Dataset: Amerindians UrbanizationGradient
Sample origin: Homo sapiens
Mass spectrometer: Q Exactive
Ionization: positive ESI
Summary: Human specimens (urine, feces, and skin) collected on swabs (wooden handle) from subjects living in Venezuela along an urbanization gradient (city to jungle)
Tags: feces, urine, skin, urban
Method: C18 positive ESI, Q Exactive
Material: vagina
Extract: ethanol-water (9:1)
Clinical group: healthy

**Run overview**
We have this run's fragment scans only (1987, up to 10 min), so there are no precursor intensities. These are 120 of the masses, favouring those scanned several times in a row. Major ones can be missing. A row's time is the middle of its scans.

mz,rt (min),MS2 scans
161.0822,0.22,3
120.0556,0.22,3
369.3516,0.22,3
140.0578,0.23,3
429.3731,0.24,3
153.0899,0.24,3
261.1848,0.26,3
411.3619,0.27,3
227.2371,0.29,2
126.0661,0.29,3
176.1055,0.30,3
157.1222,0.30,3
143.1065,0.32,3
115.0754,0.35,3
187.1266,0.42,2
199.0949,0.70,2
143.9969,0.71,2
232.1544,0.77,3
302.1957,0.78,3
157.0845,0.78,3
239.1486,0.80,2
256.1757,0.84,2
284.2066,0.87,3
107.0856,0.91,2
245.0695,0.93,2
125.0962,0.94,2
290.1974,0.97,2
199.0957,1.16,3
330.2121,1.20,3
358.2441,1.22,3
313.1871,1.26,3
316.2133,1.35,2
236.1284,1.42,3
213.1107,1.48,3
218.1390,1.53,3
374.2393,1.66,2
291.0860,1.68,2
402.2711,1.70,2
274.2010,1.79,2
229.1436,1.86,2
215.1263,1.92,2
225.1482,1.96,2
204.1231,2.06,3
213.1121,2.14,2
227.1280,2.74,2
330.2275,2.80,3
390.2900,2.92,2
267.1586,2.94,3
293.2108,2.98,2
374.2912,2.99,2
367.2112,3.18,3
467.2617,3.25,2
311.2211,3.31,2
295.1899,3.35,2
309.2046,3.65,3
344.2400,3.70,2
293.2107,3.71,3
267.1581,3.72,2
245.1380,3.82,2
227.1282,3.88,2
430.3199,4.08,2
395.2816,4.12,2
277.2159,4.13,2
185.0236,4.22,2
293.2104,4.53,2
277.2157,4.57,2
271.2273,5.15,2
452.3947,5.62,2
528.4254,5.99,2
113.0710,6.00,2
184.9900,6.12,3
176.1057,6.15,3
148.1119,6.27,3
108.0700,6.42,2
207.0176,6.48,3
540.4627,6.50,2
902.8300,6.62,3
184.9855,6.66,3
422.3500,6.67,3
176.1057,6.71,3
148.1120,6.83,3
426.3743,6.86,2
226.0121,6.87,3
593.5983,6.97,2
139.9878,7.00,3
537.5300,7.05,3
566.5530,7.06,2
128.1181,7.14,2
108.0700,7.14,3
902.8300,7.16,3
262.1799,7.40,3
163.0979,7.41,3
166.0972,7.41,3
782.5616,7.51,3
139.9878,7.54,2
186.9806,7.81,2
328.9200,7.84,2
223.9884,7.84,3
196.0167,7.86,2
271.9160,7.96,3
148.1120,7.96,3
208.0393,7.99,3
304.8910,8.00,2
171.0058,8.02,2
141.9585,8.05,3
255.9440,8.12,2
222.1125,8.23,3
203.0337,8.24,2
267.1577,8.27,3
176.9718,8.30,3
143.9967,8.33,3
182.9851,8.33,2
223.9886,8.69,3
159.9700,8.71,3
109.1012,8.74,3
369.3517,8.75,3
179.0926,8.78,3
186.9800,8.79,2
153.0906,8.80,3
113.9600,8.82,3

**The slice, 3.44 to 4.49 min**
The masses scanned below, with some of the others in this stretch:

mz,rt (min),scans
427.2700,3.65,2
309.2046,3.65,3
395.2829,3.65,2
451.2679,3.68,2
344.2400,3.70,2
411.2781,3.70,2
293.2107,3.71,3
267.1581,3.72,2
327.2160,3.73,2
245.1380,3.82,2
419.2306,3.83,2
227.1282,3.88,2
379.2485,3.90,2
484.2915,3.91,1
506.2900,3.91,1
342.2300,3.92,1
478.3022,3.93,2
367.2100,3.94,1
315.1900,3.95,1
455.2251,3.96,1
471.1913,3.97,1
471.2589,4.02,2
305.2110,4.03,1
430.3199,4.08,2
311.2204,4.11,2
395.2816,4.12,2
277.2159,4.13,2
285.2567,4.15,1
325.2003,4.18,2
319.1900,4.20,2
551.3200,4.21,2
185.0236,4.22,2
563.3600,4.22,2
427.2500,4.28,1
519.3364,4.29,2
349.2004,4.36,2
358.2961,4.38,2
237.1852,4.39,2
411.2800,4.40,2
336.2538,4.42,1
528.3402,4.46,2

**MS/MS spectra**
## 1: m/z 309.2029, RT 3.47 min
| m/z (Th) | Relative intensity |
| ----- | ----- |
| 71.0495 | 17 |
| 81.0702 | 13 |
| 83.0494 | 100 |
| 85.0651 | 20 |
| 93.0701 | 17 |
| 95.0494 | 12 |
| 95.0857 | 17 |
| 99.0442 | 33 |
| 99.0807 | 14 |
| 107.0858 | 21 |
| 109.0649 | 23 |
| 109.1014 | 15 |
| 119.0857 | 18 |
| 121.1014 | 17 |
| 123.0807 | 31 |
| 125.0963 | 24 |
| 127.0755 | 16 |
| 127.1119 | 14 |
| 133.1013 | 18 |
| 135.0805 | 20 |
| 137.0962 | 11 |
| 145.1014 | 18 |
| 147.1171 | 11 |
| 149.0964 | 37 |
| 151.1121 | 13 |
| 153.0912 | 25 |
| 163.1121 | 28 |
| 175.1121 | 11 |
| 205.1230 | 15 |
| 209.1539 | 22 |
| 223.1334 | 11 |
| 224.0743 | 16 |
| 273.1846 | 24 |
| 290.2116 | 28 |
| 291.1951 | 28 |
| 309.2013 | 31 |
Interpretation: Low-mass fragments fit 109.1014 C8H13+, 107.0858 C8H11+, 99.0807 C6H11O+, 95.0857 C7H11+, 95.0494 C6H7O+, 93.0701 C7H9+, 85.0651 C5H9O+, 83.0494 C5H7O+, 81.0702 C6H9+, 71.0495 C4H7O+. No formula scored well. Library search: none.

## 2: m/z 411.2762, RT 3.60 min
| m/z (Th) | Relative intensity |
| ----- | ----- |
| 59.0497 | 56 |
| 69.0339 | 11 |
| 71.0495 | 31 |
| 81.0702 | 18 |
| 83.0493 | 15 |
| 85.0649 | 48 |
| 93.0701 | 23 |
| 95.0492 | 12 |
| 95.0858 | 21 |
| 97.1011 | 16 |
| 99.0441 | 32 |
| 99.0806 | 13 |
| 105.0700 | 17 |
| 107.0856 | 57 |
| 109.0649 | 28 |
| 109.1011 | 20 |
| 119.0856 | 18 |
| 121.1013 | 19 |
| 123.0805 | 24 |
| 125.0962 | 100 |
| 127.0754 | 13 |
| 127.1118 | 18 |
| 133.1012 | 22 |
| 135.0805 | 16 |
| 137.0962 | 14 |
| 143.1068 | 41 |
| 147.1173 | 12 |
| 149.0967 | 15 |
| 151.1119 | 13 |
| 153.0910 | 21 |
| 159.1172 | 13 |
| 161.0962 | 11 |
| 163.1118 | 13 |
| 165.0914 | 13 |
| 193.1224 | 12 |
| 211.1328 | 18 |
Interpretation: Low-mass fragments fit 159.1172 C12H15+, 149.0967 C10H13O+, 147.1173 C11H15+, 119.0856 C9H11+, 109.1011 C8H13+, 107.0856 C8H11+, 105.0700 C8H9+, 99.0806 C6H11O+, 97.1011 C7H13+, 95.0858 C7H11+, 93.0701 C7H9+, 83.0493 C5H7O+, 81.0702 C6H9+, 71.0495 C4H7O+, 69.0339 C4H5O+, 59.0497 C3H7O+. Ranked ion formulas (unconfirmed): C23H39O6+, score 0.33. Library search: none. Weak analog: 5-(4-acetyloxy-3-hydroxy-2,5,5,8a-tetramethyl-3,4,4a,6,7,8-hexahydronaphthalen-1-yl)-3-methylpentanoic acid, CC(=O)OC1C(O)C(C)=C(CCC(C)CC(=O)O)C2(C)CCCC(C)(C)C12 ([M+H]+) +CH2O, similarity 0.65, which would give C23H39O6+.

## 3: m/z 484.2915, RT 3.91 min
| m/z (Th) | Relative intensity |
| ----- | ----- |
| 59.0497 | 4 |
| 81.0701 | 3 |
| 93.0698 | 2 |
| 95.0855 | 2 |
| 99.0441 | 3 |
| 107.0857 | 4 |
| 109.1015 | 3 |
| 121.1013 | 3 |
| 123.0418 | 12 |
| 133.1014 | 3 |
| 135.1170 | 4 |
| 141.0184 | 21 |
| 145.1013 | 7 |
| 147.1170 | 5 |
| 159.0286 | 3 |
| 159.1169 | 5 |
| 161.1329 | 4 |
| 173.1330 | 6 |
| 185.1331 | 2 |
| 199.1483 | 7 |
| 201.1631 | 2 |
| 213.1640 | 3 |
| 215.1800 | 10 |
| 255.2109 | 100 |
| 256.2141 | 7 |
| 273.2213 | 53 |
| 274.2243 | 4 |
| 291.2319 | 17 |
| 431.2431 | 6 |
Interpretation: Likely Androsterone glucuronide, CC12CCC3C(CCC4CC(OC5OC(C(=O)O)C(O)C(O)C5O)CCC43C)C1CCC2=O or a close isomer (C25H38O8, [M+NH4]+).
Peak assignments:
- m/z 141.0184 C6H5O4+
- m/z 145.1013 C11H13+
- m/z 147.1170 C11H15+
- m/z 159.1169 C12H15+
- m/z 161.1329 C12H17+
- m/z 173.1330 C13H17+
- m/z 199.1483 C15H19+
- m/z 215.1800 C16H23+
- m/z 255.2109 C19H27+
- m/z 273.2213 C19H29O+
- m/z 291.2319 C19H31O2+ (C6H11NO6 lost)
- m/z 431.2431 C25H35O6+ (2 H2O + NH3 lost)

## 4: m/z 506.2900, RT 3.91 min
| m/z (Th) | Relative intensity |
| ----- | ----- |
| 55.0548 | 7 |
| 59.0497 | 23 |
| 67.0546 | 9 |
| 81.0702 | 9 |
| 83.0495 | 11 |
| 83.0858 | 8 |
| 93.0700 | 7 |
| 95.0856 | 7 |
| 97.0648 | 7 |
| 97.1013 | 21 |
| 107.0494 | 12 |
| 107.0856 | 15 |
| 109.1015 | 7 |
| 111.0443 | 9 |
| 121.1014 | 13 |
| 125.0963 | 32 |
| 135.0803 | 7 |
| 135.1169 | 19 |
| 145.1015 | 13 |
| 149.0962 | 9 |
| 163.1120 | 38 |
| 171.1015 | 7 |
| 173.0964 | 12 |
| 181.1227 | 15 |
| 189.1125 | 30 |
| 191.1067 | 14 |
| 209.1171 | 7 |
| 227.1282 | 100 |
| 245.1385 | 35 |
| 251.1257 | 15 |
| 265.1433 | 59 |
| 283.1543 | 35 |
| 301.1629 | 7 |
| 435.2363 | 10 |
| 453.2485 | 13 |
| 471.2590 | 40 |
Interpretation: Low-mass fragments fit 145.1015 C11H13+, 135.1169 C10H15+, 111.0443 C6H7O2+, 109.1015 C8H13+, 107.0856 C8H11+, 107.0494 C7H7O+, 97.1013 C7H13+, 95.0856 C7H11+, 93.0700 C7H9+, 83.0858 C6H11+, 83.0495 C5H7O+, 81.0702 C6H9+, 67.0546 C5H7+, 59.0497 C3H7O+, 55.0548 C4H7+. No formula scored well. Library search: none.

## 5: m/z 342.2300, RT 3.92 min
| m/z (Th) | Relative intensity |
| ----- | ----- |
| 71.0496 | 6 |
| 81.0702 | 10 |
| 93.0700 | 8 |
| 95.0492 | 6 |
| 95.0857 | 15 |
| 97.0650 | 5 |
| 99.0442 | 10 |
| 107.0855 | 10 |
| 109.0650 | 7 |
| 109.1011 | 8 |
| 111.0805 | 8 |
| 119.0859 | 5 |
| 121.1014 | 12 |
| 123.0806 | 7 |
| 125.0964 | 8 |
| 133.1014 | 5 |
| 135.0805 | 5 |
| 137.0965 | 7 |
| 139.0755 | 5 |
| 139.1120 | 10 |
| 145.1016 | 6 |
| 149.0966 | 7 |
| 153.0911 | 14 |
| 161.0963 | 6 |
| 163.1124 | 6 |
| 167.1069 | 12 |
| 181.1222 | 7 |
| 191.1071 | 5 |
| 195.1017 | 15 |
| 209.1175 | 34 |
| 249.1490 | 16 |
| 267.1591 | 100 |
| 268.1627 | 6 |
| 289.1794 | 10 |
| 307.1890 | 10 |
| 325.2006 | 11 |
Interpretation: C18H32NO5+; most likely C18H28O5 as [M+NH4]+. No structure assigned.
Peak assignments:
- m/z 71.0496 C4H7O+
- m/z 81.0702 C6H9+
- m/z 93.0700 C7H9+
- m/z 95.0492 C6H7O+
- m/z 95.0857 C7H11+
- m/z 97.0650 C6H9O+
- m/z 99.0442 C5H7O2+
- m/z 107.0855 C8H11+
- m/z 109.0650 C7H9O+
- m/z 109.1011 C8H13+
- m/z 111.0805 C7H11O+
- m/z 119.0859 C9H11+
- m/z 123.0806 C8H11O+
- m/z 125.0964 C8H13O+
- m/z 135.0805 C9H11O+
- m/z 137.0965 C9H13O+
- m/z 139.0755 C8H11O2+
- m/z 139.1120 C9H15O+
- m/z 145.1016 C11H13+
- m/z 149.0966 C10H13O+ (C8H19NO4 lost)
- m/z 153.0911 C9H13O2+ (C9H19NO3 lost)
- m/z 161.0963 C11H13O+
- m/z 163.1124 C11H15O+ (C7H17NO4 lost)
- m/z 167.1069 C10H15O2+ (C8H17NO3 lost)
- m/z 181.1222 C11H17O2+ (C7H15NO3 lost)
- m/z 195.1017 C11H15O3+ (C7H17NO2 lost)
- m/z 209.1175 C12H17O3+ (C6H15NO2 lost)
- m/z 249.1490 C15H21O3+
- m/z 267.1591 C15H23O4+ (C3H9NO lost)
- m/z 289.1794 C18H25O3+ (2 H2O + NH3 lost)
- m/z 307.1890 C18H27O4+ (H2O + NH3 lost)
- m/z 325.2006 C18H29O5+ (NH3 lost)

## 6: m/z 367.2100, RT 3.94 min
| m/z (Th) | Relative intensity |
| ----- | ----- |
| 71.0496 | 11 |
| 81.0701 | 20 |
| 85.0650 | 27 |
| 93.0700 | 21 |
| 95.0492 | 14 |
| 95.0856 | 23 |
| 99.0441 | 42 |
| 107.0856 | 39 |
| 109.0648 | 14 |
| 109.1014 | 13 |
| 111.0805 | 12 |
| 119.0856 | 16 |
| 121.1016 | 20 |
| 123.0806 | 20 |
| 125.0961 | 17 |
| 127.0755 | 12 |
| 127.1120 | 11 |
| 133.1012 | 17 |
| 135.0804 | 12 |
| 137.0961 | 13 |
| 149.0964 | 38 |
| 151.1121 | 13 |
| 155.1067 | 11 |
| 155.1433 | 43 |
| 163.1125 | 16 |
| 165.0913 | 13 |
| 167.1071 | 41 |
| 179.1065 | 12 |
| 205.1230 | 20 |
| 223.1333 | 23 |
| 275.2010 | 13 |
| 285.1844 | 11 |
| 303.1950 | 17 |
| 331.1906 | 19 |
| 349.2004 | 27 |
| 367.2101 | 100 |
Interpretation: Ion formula probably C20H31O6+. A better scan would help confirm this.
Peak assignments:
- m/z 71.0496 C4H7O+
- m/z 81.0701 C6H9+
- m/z 85.0650 C5H9O+
- m/z 93.0700 C7H9+
- m/z 95.0492 C6H7O+
- m/z 95.0856 C7H11+
- m/z 99.0441 C5H7O2+
- m/z 107.0856 C8H11+
- m/z 109.0648 C7H9O+
- m/z 109.1014 C8H13+
- m/z 111.0805 C7H11O+
- m/z 119.0856 C9H11+
- m/z 123.0806 C8H11O+
- m/z 125.0961 C8H13O+
- m/z 127.0755 C7H11O2+
- m/z 127.1120 C8H15O+
- m/z 135.0804 C9H11O+
- m/z 137.0961 C9H13O+
- m/z 149.0964 C10H13O+
- m/z 151.1121 C10H15O+
- m/z 155.1067 C9H15O2+
- m/z 155.1433 C10H19O+
- m/z 163.1125 C11H15O+
- m/z 165.0913 C10H13O2+
- m/z 167.1071 C10H15O2+
- m/z 179.1065 C11H15O2+ (C9H16O4 lost)
- m/z 205.1230 C13H17O2+ (C7H14O4 lost)
- m/z 223.1333 C13H19O3+ (C7H12O3 lost)
- m/z 275.2010 C18H27O2+ (C2H4O4 lost)
- m/z 285.1844 C19H25O2+
- m/z 303.1950 C19H27O3+ (CH2O2 + H2O lost)
- m/z 331.1906 C20H27O4+ (2 H2O lost)
- m/z 349.2004 C20H29O5+ (H2O lost)
- m/z 367.2101 C20H31O6+ precursor

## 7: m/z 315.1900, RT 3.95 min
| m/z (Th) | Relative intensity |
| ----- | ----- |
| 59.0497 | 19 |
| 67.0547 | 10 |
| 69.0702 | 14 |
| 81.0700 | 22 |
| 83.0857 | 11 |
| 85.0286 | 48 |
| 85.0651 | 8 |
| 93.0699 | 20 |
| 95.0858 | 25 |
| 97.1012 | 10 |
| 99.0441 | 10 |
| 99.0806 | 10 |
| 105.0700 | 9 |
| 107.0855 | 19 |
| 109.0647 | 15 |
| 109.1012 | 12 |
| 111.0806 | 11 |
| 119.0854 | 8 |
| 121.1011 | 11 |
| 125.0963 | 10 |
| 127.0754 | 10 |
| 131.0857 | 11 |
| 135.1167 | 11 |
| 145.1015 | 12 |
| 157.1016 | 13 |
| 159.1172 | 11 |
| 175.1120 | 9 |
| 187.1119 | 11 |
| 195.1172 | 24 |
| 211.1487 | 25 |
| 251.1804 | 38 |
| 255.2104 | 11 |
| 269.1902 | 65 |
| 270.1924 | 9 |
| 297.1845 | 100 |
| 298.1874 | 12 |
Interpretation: Low-mass fragments fit 159.1172 C12H15+, 157.1016 C12H13+, 145.1015 C11H13+, 135.1167 C10H15+, 131.0857 C10H11+, 125.0963 C8H13O+, 119.0854 C9H11+, 109.1012 C8H13+, 107.0855 C8H11+, 105.0700 C8H9+, 97.1012 C7H13+, 95.0858 C7H11+, 93.0699 C7H9+, 85.0651 C5H9O+, 85.0286 C4H5O2+, 83.0857 C6H11+, 81.0700 C6H9+, 69.0702 C5H9+, 67.0547 C5H7+, 59.0497 C3H7O+. No formula scored well. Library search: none.

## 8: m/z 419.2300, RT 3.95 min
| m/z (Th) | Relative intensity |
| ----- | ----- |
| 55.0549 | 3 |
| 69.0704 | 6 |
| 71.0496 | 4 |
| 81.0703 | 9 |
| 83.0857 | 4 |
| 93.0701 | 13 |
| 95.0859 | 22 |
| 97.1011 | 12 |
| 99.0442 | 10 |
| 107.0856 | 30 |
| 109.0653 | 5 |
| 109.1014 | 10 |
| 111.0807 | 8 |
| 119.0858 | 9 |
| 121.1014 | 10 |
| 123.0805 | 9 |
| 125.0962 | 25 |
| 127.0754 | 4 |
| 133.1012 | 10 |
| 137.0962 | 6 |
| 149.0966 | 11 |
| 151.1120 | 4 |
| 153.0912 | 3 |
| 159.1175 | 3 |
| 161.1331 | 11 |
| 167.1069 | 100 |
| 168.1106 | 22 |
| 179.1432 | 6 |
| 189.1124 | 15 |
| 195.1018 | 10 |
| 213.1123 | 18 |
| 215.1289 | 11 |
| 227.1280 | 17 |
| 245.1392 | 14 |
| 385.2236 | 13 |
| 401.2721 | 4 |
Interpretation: Low-mass fragments fit 161.1331 C12H17+, 149.0966 C10H13O+, 119.0858 C9H11+, 111.0807 C7H11O+, 109.1014 C8H13+, 109.0653 C7H9O+, 107.0856 C8H11+, 97.1011 C7H13+, 95.0859 C7H11+, 93.0701 C7H9+, 81.0703 C6H9+, 69.0704 C5H9+. No formula scored well. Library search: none.

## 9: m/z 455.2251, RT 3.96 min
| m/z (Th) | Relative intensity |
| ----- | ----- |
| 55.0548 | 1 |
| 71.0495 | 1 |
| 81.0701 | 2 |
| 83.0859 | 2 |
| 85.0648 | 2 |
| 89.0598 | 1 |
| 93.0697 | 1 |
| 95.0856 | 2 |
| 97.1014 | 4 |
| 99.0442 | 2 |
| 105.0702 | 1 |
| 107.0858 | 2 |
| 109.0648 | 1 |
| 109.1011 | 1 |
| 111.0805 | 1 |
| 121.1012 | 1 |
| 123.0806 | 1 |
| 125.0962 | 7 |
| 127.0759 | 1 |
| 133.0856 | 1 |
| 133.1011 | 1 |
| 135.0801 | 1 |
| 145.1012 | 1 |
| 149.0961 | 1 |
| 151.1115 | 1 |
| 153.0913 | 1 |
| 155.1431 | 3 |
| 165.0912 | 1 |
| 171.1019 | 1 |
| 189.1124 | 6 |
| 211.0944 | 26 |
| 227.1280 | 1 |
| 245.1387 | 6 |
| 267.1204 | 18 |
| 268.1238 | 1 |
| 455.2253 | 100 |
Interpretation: Ion formula probably C21H36NaO9+.
Peak assignments:
- m/z 55.0548 C4H7+
- m/z 71.0495 C4H7O+
- m/z 81.0701 C6H9+
- m/z 83.0859 C6H11+
- m/z 85.0648 C5H9O+
- m/z 89.0598 C4H9O2+
- m/z 93.0697 C7H9+
- m/z 95.0856 C7H11+
- m/z 97.1014 C7H13+
- m/z 99.0442 C5H7O2+
- m/z 107.0858 C8H11+
- m/z 109.0648 C7H9O+
- m/z 109.1011 C8H13+
- m/z 111.0805 C7H11O+
- m/z 123.0806 C8H11O+
- m/z 125.0962 C8H13O+
- m/z 135.0801 C9H11O+
- m/z 151.1115 C10H15O+
- m/z 153.0913 C9H13O2+
- m/z 155.1431 C10H19O+
- m/z 171.1019 C9H15O3+
- m/z 189.1124 C9H17O4+
- m/z 211.0944 C9H16NaO4+
- m/z 245.1387 C12H21O5+
- m/z 267.1204 C12H20NaO5+ (C9H16O4 lost)
- m/z 455.2253 C21H36NaO9+ precursor

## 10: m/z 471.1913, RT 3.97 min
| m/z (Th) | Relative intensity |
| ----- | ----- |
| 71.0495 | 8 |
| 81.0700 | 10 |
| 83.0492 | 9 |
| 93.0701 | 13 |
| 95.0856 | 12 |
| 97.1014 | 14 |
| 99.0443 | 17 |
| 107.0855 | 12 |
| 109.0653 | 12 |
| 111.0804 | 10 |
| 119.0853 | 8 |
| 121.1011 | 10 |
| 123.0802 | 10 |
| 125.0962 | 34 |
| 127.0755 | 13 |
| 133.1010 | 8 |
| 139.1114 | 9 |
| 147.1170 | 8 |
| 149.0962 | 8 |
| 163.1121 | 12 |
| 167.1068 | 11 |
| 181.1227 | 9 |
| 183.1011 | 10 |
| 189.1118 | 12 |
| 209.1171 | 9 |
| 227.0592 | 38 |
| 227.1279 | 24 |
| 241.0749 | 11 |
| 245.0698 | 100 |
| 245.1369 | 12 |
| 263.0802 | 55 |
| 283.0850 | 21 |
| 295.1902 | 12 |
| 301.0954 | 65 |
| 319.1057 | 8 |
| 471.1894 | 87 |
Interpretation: Low-mass fragments fit 163.1121 C11H15O+, 147.1170 C11H15+, 119.0853 C9H11+, 109.0653 C7H9O+, 107.0855 C8H11+, 99.0443 C5H7O2+, 97.1014 C7H13+, 95.0856 C7H11+, 93.0701 C7H9+, 81.0700 C6H9+, 71.0495 C4H7O+. Ranked ion formulas (unconfirmed): C28H27N2O5+, score 0.40. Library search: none.

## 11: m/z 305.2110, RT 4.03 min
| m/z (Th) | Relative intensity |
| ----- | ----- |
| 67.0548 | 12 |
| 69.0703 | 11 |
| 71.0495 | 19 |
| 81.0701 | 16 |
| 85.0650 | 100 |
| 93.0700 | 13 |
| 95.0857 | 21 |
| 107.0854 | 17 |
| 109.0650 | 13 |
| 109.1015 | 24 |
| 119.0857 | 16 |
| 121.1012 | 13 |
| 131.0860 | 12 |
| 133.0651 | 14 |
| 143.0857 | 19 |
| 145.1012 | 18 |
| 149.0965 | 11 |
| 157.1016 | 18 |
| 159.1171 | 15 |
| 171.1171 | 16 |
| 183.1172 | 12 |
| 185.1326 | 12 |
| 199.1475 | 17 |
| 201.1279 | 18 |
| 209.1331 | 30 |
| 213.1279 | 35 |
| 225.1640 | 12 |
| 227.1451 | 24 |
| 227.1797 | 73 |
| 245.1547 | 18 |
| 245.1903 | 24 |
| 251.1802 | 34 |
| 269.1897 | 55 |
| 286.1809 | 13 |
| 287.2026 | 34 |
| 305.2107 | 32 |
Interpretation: C19H29O3+; most likely C19H28O3 as [M+H]+. No structure assigned.
Peak assignments:
- m/z 67.0548 C5H7+
- m/z 69.0703 C5H9+
- m/z 71.0495 C4H7O+
- m/z 81.0701 C6H9+
- m/z 85.0650 C5H9O+
- m/z 93.0700 C7H9+
- m/z 95.0857 C7H11+
- m/z 107.0854 C8H11+ (C11H18O3 lost)
- m/z 109.0650 C7H9O+ (C12H20O2 lost)
- m/z 109.1015 C8H13+ (C11H16O3 lost)
- m/z 119.0857 C9H11+ (C10H18O3 lost)
- m/z 131.0860 C10H11+ (C9H18O3 lost)
- m/z 133.0651 C9H9O+ (C10H20O2 lost)
- m/z 143.0857 C11H11+ (C8H18O3 lost)
- m/z 145.1012 C11H13+ (C8H16O3 lost)
- m/z 149.0965 C10H13O+ (C9H16O2 lost)
- m/z 157.1016 C12H13+ (C7H16O3 lost)
- m/z 159.1171 C12H15+ (C7H14O3 lost)
- m/z 171.1171 C13H15+ (C6H14O3 lost)
- m/z 185.1326 C14H17+ (C5H12O3 lost)
- m/z 199.1475 C15H19+ (C4H10O3 lost)
- m/z 201.1279 C14H17O+ (C5H12O2 lost)
- m/z 209.1331 C16H17+
- m/z 225.1640 C17H21+
- m/z 227.1797 C17H23+ (C2H6O3 lost)
- m/z 245.1547 C16H21O2+ (C3H8O lost)
- m/z 245.1903 C17H25O+ (C2H4O2 lost)
- m/z 251.1802 C19H23+ (3 H2O lost)
- m/z 269.1897 C19H25O+ (2 H2O lost)
- m/z 287.2026 C19H27O2+ (H2O lost)
- m/z 305.2107 C19H29O3+ precursor

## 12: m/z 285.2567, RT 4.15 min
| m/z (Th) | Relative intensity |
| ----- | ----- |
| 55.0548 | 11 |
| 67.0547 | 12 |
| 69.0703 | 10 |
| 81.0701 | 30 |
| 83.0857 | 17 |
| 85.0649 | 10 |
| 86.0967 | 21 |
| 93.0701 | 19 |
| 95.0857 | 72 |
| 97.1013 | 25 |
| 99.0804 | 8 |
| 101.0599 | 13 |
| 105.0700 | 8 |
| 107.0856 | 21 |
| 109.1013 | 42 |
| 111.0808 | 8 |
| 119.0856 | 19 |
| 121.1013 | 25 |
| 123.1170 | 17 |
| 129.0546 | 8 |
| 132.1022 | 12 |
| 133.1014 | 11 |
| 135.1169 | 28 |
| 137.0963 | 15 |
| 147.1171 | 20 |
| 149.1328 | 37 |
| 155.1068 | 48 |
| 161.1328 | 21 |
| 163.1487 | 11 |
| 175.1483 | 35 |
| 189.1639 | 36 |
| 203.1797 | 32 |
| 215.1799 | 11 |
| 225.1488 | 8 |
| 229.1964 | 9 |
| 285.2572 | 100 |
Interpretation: Low-mass fragments fit 163.1487 C12H19+, 161.1328 C12H17+, 149.1328 C11H17+, 147.1171 C11H15+, 135.1169 C10H15+, 123.1170 C9H15+, 119.0856 C9H11+, 109.1013 C8H13+, 107.0856 C8H11+, 105.0700 C8H9+, 97.1013 C7H13+, 95.0857 C7H11+, 93.0701 C7H9+, 83.0857 C6H11+, 81.0701 C6H9+, 69.0703 C5H9+, 67.0547 C5H7+, 55.0548 C4H7+. No formula scored well. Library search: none.

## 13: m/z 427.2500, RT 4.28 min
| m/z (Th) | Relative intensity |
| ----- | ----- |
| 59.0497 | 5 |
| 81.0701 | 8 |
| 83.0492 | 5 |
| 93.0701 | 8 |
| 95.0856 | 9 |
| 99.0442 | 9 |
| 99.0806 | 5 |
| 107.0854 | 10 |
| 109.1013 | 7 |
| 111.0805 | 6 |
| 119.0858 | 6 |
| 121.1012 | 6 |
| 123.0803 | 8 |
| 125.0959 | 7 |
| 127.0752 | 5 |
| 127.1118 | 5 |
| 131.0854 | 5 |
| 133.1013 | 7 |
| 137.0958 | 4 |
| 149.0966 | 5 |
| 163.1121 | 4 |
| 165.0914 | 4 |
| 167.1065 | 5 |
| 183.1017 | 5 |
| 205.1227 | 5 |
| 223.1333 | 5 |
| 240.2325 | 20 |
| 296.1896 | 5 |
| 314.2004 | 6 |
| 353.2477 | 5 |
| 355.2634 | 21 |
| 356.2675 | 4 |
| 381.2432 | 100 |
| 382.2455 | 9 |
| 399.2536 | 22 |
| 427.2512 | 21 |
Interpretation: Low-mass fragments fit 119.0858 C9H11+, 109.1013 C8H13+, 107.0854 C8H11+, 95.0856 C7H11+, 93.0701 C7H9+, 81.0701 C6H9+. No formula scored well. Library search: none.

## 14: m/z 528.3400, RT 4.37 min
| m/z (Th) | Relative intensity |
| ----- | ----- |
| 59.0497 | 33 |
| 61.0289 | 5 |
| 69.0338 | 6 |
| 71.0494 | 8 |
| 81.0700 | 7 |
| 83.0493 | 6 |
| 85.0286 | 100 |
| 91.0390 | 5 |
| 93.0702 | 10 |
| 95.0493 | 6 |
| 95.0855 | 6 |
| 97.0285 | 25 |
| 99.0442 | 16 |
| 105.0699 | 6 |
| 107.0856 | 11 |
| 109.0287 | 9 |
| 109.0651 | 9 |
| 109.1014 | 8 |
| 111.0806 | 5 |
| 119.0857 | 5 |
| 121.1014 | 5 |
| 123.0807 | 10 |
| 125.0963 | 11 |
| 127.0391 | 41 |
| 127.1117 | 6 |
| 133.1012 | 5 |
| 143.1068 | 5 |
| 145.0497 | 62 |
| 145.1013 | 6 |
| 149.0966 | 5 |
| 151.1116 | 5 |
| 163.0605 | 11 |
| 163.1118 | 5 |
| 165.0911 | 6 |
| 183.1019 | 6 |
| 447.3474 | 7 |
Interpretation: C24H50NO11+; most likely C24H46O11 as [M+NH4]+. No structure assigned.
Chance of each structure for C24H46O11 [M+NH4]+:
- CCCCCCCCCCCCOC1OC(COC2OC(CO)C(O)C(O)C2O)C(O)C(O)C1O: 0.06
- CCCCCCCCCCCCOC1OC(CO)C(OC2OC(CO)C(O)C(O)C2O)C(O)C1O: 0.04
- other: 0.90
Peak assignments:
- m/z 59.0497 C3H7O+
- m/z 61.0289 C2H5O2+
- m/z 69.0338 C4H5O+
- m/z 71.0494 C4H7O+
- m/z 81.0700 C6H9+
- m/z 83.0493 C5H7O+
- m/z 85.0286 C4H5O2+
- m/z 91.0390 C3H7O3+
- m/z 93.0702 C7H9+
- m/z 95.0493 C6H7O+
- m/z 95.0855 C7H11+
- m/z 97.0285 C5H5O2+
- m/z 99.0442 C5H7O2+
- m/z 105.0699 C8H9+
- m/z 107.0856 C8H11+
- m/z 109.0287 C6H5O2+
- m/z 109.0651 C7H9O+
- m/z 109.1014 C8H13+
- m/z 111.0806 C7H11O+
- m/z 119.0857 C9H11+
- m/z 123.0807 C8H11O+
- m/z 125.0963 C8H13O+
- m/z 127.0391 C6H7O3+
- m/z 127.1117 C8H15O+
- m/z 143.1068 C8H15O2+
- m/z 145.0497 C6H9O4+
- m/z 145.1013 C11H13+
- m/z 149.0966 C10H13O+
- m/z 151.1116 C10H15O+
- m/z 163.0605 C6H11O5+
- m/z 163.1118 C11H15O+
- m/z 165.0911 C10H13O2+
- m/z 183.1019 C10H15O3+

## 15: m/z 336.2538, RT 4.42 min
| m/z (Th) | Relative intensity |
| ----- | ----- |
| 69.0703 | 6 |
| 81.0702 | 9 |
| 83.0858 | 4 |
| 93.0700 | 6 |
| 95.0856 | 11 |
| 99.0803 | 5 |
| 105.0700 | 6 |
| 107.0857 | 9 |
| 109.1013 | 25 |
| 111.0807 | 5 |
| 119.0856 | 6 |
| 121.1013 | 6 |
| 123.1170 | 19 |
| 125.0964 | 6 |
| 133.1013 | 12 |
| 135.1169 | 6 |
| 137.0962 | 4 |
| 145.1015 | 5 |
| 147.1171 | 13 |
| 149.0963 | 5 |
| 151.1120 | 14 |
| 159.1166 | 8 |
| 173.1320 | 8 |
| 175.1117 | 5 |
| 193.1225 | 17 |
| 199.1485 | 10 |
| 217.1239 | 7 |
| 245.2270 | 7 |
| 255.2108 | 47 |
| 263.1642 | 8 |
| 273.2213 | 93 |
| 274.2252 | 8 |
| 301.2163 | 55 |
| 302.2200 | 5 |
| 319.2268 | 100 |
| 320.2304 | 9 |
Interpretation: Ion formula C20H34NO3+; adduct and structure open. Class: Prenol lipids.
Peak assignments:
- m/z 69.0703 C5H9+
- m/z 81.0702 C6H9+
- m/z 83.0858 C6H11+
- m/z 93.0700 C7H9+
- m/z 95.0856 C7H11+
- m/z 99.0803 C6H11O+
- m/z 105.0700 C8H9+
- m/z 107.0857 C8H11+
- m/z 109.1013 C8H13+
- m/z 111.0807 C7H11O+
- m/z 119.0856 C9H11+
- m/z 123.1170 C9H15+
- m/z 125.0964 C8H13O+
- m/z 135.1169 C10H15+
- m/z 137.0962 C9H13O+ (C11H21NO2 lost)
- m/z 145.1015 C11H13+ (C9H21NO3 lost)
- m/z 147.1171 C11H15+ (C9H19NO3 lost)
- m/z 149.0963 C10H13O+ (C10H21NO2 lost)
- m/z 151.1120 C10H15O+ (C10H19NO2 lost)
- m/z 159.1166 C12H15+ (C8H19NO3 lost)
- m/z 173.1320 C13H17+ (C7H17NO3 lost)
- m/z 175.1117 C12H15O+ (C8H19NO2 lost)
- m/z 193.1225 C12H17O2+ (C8H17NO lost)
- m/z 245.2270 C18H29+ (C2H5NO3 lost)
- m/z 255.2108 C19H27+
- m/z 263.1642 C16H23O3+ (C4H11N lost)
- m/z 273.2213 C19H29O+ (CH5NO2 lost)
- m/z 301.2163 C20H29O2+ (H2O + NH3 lost)
- m/z 319.2268 C20H31O3+ (NH3 lost)

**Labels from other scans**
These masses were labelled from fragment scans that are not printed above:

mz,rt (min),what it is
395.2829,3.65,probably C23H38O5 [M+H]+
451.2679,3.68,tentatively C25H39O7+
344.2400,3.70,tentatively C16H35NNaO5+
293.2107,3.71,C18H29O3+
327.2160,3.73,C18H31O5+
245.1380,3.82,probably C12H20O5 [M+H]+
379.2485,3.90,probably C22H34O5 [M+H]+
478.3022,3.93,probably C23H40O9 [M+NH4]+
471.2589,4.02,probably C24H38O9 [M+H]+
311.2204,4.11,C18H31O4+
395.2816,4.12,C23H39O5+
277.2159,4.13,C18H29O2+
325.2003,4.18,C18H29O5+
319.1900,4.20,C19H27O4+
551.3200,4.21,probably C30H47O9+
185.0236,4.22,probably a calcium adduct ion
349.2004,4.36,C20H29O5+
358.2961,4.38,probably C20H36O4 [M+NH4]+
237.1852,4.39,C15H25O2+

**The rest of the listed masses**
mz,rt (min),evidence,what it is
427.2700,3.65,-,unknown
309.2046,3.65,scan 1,unknown
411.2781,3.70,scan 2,unknown
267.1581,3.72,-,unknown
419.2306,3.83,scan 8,unknown
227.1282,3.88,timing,probably [M+H-H2O]+ of the molecule that gives 245.1380 (C12H20O5)
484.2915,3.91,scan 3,"likely Androsterone glucuronide or an isomer, C25H38O8 [M+NH4]+"
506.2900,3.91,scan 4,unknown
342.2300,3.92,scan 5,probably C18H28O5 [M+NH4]+
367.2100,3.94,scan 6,tentatively C20H31O6+
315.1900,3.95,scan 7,unknown
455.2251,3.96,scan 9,tentatively C21H36NaO9+
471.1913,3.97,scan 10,unknown
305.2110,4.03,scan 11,probably C19H28O3 [M+H]+
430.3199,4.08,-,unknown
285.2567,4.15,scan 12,unknown
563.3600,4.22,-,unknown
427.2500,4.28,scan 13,unknown
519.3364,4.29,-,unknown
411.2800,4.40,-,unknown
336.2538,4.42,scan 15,C20H34NO3+
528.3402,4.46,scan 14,probably C24H46O11 [M+NH4]+

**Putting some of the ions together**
- At 3.82 min, 2 masses probably come from one molecule, C12H20O5: 245.1380 [M+H]+ and 227.1282 [M+H-H2O]+.